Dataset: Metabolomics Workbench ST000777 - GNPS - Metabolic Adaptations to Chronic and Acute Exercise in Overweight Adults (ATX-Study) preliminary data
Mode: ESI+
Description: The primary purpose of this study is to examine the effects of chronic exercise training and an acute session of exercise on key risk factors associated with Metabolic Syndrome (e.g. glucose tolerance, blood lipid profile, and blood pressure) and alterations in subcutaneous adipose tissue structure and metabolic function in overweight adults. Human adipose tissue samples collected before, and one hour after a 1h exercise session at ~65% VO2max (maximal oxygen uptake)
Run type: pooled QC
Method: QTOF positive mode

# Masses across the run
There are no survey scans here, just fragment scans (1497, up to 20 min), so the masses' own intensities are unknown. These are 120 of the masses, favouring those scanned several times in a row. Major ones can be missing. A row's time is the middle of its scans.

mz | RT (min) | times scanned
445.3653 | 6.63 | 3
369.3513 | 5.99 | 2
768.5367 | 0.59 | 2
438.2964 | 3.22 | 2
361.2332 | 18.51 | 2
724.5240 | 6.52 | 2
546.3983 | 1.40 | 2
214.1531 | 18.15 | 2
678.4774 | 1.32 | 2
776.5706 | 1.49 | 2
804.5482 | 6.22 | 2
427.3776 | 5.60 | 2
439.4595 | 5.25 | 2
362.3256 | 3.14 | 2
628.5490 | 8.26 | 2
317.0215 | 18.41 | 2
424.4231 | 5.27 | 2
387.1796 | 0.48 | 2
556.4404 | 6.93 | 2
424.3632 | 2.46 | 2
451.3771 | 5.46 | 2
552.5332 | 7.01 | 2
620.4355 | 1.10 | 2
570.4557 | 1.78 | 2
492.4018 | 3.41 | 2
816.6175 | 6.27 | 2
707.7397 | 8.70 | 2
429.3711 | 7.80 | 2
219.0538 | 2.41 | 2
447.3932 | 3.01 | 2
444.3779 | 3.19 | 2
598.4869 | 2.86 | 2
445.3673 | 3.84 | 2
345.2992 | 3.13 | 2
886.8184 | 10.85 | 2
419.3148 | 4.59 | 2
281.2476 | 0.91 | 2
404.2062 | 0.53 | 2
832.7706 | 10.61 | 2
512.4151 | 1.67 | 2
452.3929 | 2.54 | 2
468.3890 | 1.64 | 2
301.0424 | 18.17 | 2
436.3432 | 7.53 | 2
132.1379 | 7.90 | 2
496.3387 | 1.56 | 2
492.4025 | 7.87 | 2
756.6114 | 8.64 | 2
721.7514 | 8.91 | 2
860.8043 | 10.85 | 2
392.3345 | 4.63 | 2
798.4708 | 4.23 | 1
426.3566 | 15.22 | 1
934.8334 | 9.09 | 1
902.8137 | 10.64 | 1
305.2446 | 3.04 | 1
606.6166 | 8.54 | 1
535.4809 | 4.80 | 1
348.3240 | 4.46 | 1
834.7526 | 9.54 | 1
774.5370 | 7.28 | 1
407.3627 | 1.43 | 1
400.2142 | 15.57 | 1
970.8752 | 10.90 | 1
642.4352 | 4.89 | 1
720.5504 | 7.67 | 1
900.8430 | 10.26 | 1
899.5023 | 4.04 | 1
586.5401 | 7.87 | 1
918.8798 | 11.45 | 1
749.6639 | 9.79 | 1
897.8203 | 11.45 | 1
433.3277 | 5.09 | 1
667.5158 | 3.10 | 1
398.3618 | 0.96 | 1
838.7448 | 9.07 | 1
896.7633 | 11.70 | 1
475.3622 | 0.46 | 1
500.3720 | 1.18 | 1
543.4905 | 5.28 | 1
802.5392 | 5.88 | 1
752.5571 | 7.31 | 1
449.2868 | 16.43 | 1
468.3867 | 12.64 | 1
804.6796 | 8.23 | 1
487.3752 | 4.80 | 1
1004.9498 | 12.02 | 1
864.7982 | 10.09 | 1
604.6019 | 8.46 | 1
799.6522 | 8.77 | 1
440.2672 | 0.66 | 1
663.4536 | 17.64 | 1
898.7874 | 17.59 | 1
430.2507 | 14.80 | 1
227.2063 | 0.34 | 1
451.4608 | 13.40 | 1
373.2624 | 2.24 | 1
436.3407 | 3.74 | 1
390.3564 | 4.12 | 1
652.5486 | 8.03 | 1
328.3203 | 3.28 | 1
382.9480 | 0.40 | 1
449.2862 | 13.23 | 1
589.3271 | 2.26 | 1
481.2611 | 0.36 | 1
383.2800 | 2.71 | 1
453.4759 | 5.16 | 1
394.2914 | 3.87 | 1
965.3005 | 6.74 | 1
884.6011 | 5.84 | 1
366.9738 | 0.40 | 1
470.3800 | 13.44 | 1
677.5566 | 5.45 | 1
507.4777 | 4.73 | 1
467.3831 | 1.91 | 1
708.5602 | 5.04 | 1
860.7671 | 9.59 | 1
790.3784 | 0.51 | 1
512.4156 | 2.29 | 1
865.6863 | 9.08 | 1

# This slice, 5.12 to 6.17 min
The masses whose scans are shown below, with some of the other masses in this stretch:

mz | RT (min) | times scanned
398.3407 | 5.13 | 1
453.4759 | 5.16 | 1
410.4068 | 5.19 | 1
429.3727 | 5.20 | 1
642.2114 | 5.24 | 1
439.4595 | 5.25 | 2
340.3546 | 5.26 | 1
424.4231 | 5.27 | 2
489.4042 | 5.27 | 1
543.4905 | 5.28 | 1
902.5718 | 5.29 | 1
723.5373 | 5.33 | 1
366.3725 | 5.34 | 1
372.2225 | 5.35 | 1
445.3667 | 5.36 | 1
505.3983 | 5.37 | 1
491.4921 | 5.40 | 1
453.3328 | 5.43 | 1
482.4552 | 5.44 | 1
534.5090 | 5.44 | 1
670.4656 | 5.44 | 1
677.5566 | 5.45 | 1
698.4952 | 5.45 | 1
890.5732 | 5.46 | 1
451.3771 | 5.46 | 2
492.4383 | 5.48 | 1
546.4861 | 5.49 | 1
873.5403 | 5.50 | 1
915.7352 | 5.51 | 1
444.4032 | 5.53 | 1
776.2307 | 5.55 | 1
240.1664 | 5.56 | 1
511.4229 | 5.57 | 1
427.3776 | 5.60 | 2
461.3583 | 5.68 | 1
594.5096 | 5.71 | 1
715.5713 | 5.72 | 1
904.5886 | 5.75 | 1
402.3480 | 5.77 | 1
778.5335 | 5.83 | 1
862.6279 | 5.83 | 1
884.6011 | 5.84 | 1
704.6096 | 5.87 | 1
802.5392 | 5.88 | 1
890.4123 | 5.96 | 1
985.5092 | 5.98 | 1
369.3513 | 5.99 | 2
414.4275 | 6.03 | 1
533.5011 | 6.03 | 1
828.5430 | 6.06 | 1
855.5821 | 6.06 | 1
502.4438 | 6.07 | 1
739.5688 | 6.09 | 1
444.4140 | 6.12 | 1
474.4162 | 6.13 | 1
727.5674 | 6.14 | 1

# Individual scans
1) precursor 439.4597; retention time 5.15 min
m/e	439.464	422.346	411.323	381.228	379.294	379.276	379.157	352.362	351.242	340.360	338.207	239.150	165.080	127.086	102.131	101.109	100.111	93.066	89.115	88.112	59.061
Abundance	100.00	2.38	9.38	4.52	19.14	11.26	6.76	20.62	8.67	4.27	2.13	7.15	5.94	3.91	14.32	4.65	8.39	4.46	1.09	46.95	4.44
The ion is C28H59N2O+. A better scan would help confirm this.

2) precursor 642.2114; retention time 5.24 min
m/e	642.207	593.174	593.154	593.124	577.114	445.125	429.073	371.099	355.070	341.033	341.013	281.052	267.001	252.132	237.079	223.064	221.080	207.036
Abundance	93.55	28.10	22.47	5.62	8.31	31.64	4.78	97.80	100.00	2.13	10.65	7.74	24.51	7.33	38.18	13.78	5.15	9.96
Reads as siloxane background ion. Confidence 0.95.

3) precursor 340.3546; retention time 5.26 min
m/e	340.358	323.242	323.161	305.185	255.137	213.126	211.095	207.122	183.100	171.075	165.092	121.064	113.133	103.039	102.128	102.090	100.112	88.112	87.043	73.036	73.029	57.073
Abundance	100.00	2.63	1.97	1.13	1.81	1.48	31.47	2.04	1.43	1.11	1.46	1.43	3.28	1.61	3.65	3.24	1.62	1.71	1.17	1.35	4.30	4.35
Low-mass fragments fit 113.133 C8H17+, 103.039 C4H7O3+, 102.128 C6H16N+, 100.112 C6H14N+, 88.112 C5H14N+, 73.029 C3H5O2+.

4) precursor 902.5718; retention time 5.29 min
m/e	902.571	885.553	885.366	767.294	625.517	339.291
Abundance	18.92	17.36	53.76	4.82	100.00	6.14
Fragments are those of a phosphatidylinositol. Mass fits PI 38:5, C47H81O13P, as [M+NH4]+.
Peaks: m/z 902.571 C47H85NO13P+ precursor | m/z 885.553 C47H82O13P+

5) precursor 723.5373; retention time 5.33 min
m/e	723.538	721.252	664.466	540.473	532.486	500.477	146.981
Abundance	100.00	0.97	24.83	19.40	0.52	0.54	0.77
A weak lead: SM 34:2;O2, C39H77N2O6P, [M+Na]+. Confidence 0.55.
Peaks: m/z 723.538 C39H77N2NaO6P+ precursor | m/z 664.466 C36H68NNaO6P+ | m/z 540.473 C34H63NNaO2+

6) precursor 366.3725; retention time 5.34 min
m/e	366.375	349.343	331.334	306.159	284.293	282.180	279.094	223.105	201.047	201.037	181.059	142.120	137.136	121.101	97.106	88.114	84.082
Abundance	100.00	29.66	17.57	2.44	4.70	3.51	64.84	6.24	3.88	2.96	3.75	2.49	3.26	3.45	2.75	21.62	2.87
Best ion formula, uncertain: C24H48NO+.

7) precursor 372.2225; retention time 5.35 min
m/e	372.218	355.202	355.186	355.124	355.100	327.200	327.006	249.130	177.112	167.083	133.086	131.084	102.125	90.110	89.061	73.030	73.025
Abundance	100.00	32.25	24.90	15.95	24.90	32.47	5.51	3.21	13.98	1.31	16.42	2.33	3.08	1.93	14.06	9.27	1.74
Neutral losses: CH3NO to 327.200. Low-mass fragments fit 89.061 C4H9O2+. Often a marker: 89.061 (polyethylene glycol unit); isomers are possible.

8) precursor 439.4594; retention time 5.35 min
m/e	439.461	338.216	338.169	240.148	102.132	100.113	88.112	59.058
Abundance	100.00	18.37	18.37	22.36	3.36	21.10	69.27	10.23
Best ion formula, uncertain: C28H59N2O+. A better scan would help confirm this. Confidence 0.89.
Peaks: m/z 439.461 C28H59N2O+ precursor | m/z 100.113 C6H14N+ | m/z 88.112 C5H14N+

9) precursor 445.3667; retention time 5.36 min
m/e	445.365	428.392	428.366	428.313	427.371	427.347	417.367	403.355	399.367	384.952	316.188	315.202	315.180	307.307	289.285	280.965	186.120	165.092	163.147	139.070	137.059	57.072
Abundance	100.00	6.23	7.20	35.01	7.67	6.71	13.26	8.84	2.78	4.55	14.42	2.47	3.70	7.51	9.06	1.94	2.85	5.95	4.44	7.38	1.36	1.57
Best ion formula, uncertain: C29H49O3+. A better scan would help confirm this.

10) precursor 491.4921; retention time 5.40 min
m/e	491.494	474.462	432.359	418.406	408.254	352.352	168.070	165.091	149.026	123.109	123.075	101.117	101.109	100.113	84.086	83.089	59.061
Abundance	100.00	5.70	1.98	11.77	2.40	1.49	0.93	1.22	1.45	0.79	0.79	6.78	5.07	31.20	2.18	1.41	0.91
Ranked ion formulas (unconfirmed): C32H63N2O+, score 0.92. The first would be C32H62N2O as [M+H]+. Under C32H63N2O+: peaks explained: 418.406 C28H52NO+, 100.113 C6H14N+.

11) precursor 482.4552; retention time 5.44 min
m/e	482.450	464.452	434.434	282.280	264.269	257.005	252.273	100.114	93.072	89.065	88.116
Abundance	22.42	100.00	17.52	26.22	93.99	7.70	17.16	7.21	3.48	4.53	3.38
Level 3: Cer 18:1;O2/12:0 | C30H59NO3 | [M+H]+. Double-bond positions are not determined.
Peaks: m/z 434.434 C29H56NO+ | m/z 282.280 C18H36NO+ | m/z 264.269 C18H34N+

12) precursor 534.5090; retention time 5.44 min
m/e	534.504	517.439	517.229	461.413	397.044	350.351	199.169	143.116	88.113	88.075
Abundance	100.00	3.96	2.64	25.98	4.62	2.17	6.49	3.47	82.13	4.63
Low-mass fragments fit 88.113 C5H14N+, 88.075 C4H10NO+.

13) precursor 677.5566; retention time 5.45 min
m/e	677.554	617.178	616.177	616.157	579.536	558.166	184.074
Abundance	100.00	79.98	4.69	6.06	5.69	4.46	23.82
Best ion formula, uncertain: C37H78N2O6P+.

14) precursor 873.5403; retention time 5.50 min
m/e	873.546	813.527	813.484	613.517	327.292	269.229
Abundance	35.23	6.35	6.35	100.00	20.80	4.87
[M+H]+ of PI 37:4, C46H81O13P. Confidence 1.00.
Peaks: m/z 873.546 C46H82O13P+ precursor | m/z 813.527 C44H78O11P+ | m/z 613.517 C40H69O4+

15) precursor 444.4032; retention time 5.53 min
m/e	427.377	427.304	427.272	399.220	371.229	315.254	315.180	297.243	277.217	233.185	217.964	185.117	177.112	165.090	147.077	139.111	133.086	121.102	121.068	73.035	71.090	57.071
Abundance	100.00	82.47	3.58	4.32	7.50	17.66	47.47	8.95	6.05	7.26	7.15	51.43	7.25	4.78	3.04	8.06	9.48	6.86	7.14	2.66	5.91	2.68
Likely formula C26H50O4 ([M+NH4]+, ion C26H54NO4+). Confidence 0.98. Class: Fatty Acyls.
Peaks: m/z 427.377 C26H51O4+ | m/z 315.254 C18H35O4+ | m/z 185.117 C10H17O3+ | m/z 139.111 C9H15O+ | m/z 121.102 C9H13+

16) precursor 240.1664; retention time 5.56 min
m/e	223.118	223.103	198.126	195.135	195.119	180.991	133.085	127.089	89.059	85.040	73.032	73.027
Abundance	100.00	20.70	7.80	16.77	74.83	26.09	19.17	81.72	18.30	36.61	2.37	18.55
Low-mass fragments fit 89.059 C4H9O2+. Often a marker: 89.059 (polyethylene glycol unit); isomers are possible.

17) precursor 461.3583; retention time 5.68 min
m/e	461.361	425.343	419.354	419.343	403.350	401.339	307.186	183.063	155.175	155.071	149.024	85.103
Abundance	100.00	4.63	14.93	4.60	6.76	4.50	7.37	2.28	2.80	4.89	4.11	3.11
Neutral losses: C2H4O2 to 401.339. Low-mass fragments fit 155.071 C8H11O3+.

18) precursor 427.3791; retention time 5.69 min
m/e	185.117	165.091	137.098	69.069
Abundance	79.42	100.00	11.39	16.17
Elutes with scan 15, and together they fit one molecule, C26H50O4, as [M+NH4]+ there and [M+H]+ here. So this ion is probably C26H51O4+.
Peaks: m/z 185.117 C10H17O3+ | m/z 165.091 C10H13O2+ | m/z 69.069 C5H9+
Possible structures for C26H50O4 [M+H]+ (probability): Dioctyl sebacate, CCCCCCCCOC(=O)CCCCCCCCC(=O)OCCCCCCCC (22%) | bis (2ethylhexyl) sebacate, CCCCC(CC)COC(=O)CCCCCCCCC(=O)OCC(CC)CCCC (9%) | bis(6-methylheptyl) decanedioate, CC(C)CCCCCOC(=O)CCCCCCCCC(=O)OCCCCCC(C)C (3%) | none of these (66%)

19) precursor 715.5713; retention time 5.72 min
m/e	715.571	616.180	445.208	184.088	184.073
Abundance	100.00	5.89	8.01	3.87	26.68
Probably SM 35:2;O2, C40H79N2O6P, as [M+H]+. Confidence 0.82.
Peaks: m/z 715.571 C40H80N2O6P+ precursor | m/z 184.073 C5H15NO4P+

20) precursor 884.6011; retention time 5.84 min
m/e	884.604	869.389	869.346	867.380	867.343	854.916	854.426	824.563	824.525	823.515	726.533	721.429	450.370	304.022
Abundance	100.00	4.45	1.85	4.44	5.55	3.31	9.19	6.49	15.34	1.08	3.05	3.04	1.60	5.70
[M+Na]+ of Hex2Cer 34:1;O2, C46H87NO13. Another ion of the same compound would help confirm this. Confidence 0.90.
Peaks: m/z 884.604 C46H87NNaO13+ precursor | m/z 824.563 C44H81NaO12+•

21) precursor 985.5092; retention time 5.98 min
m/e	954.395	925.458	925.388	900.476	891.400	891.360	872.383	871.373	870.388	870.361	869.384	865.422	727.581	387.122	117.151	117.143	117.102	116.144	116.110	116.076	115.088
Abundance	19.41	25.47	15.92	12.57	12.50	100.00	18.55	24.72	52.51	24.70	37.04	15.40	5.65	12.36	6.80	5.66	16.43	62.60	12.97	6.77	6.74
Low-mass fragments fit 117.102 C5H13N2O+, 116.144 C7H18N+.

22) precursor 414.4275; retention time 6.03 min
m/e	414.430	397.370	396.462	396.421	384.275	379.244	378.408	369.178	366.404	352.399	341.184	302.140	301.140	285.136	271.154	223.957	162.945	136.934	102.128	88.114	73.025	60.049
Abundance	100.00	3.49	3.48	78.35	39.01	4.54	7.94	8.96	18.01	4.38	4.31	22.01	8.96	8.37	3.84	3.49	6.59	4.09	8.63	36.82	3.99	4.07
Neutral losses: 2 H2O to 378.408. Low-mass fragments fit 102.128 C6H16N+.

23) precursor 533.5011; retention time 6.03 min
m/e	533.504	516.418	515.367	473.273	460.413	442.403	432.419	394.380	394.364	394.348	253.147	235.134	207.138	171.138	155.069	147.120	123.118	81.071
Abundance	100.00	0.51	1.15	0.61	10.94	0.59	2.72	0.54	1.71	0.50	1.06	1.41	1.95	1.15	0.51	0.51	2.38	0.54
Ranked ion formulas (unconfirmed): C34H65N2O2+, score 0.25.

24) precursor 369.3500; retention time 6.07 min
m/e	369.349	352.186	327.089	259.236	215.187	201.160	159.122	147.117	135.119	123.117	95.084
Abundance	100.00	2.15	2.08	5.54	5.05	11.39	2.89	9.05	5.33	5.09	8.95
Best ion formula, uncertain: C27H45+. This spectrum alone may not be enough to confirm it.

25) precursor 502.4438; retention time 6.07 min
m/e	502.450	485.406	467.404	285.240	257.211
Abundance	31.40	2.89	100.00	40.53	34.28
Best ion formula, uncertain: C29H60NO5+. A better scan would help confirm this.

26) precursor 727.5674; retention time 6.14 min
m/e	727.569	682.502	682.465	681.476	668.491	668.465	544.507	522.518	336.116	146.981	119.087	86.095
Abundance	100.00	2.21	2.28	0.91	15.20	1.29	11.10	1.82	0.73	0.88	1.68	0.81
Best ion formula, uncertain: C39H81N2NaO6P+. A better scan would help confirm this.

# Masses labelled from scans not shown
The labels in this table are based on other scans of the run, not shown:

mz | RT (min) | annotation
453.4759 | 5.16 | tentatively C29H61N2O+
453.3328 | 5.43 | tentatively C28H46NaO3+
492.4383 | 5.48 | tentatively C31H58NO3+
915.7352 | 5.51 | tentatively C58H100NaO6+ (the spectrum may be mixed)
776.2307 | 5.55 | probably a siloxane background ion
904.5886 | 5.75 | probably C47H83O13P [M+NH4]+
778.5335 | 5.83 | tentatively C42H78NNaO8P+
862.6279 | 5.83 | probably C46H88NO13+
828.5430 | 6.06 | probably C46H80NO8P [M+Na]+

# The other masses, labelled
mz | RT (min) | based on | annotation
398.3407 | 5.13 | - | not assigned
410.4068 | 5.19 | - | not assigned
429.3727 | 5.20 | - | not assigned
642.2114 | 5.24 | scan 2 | probably a siloxane background ion
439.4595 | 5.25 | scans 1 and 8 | probably C28H59N2O+
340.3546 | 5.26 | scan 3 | not assigned
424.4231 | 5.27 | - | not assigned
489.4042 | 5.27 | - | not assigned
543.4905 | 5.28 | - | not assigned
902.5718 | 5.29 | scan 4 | PI 38:5, C47H81O13P [M+NH4]+
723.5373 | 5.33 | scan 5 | tentatively SM 34:2;O2, C39H77N2O6P [M+Na]+
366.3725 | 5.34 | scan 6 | tentatively C24H48NO+
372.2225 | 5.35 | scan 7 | not assigned
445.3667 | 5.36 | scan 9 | tentatively C29H49O3+
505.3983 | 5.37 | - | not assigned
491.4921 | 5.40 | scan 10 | not assigned
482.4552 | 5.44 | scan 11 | Cer 18:1;O2/12:0, C30H59NO3 [M+H]+
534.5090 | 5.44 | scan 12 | not assigned
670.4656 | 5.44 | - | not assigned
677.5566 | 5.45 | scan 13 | tentatively C37H78N2O6P+
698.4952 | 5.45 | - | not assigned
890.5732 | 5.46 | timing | probably [M+NH4]+ of the molecule that gives 873.5403 (PI 37:4)
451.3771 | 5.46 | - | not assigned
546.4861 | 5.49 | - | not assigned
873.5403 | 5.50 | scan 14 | PI 37:4, C46H81O13P [M+H]+
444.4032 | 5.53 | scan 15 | probably C26H50O4 [M+NH4]+
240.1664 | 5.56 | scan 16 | not assigned
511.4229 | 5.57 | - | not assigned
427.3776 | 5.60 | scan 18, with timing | probably [M+H]+ of the molecule that gives 444.4032 (C26H50O4)
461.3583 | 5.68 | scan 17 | not assigned
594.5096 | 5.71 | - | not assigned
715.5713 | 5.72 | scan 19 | likely SM 35:2;O2, C40H79N2O6P [M+H]+
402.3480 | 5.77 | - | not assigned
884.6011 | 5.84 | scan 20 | likely Hex2Cer 34:1;O2, C46H87NO13 [M+Na]+
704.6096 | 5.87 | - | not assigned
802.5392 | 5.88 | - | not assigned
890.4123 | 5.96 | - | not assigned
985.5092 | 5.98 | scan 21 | not assigned
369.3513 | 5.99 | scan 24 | tentatively C27H45+
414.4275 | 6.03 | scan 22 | not assigned
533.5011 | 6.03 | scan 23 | not assigned
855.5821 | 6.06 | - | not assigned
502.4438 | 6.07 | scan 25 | tentatively C29H60NO5+
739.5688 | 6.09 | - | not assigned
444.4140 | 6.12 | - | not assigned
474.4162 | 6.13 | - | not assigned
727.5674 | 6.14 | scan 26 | tentatively C39H81N2NaO6P+

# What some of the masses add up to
- At 5.50 min, 2 masses probably come from one molecule, PI 37:4 (C46H81O13P): 873.5403 [M+H]+ and 890.5732 [M+NH4]+.
- At 5.53 min, 2 masses probably come from one molecule, C26H50O4: 444.4032 [M+NH4]+ and 427.3776 [M+H]+.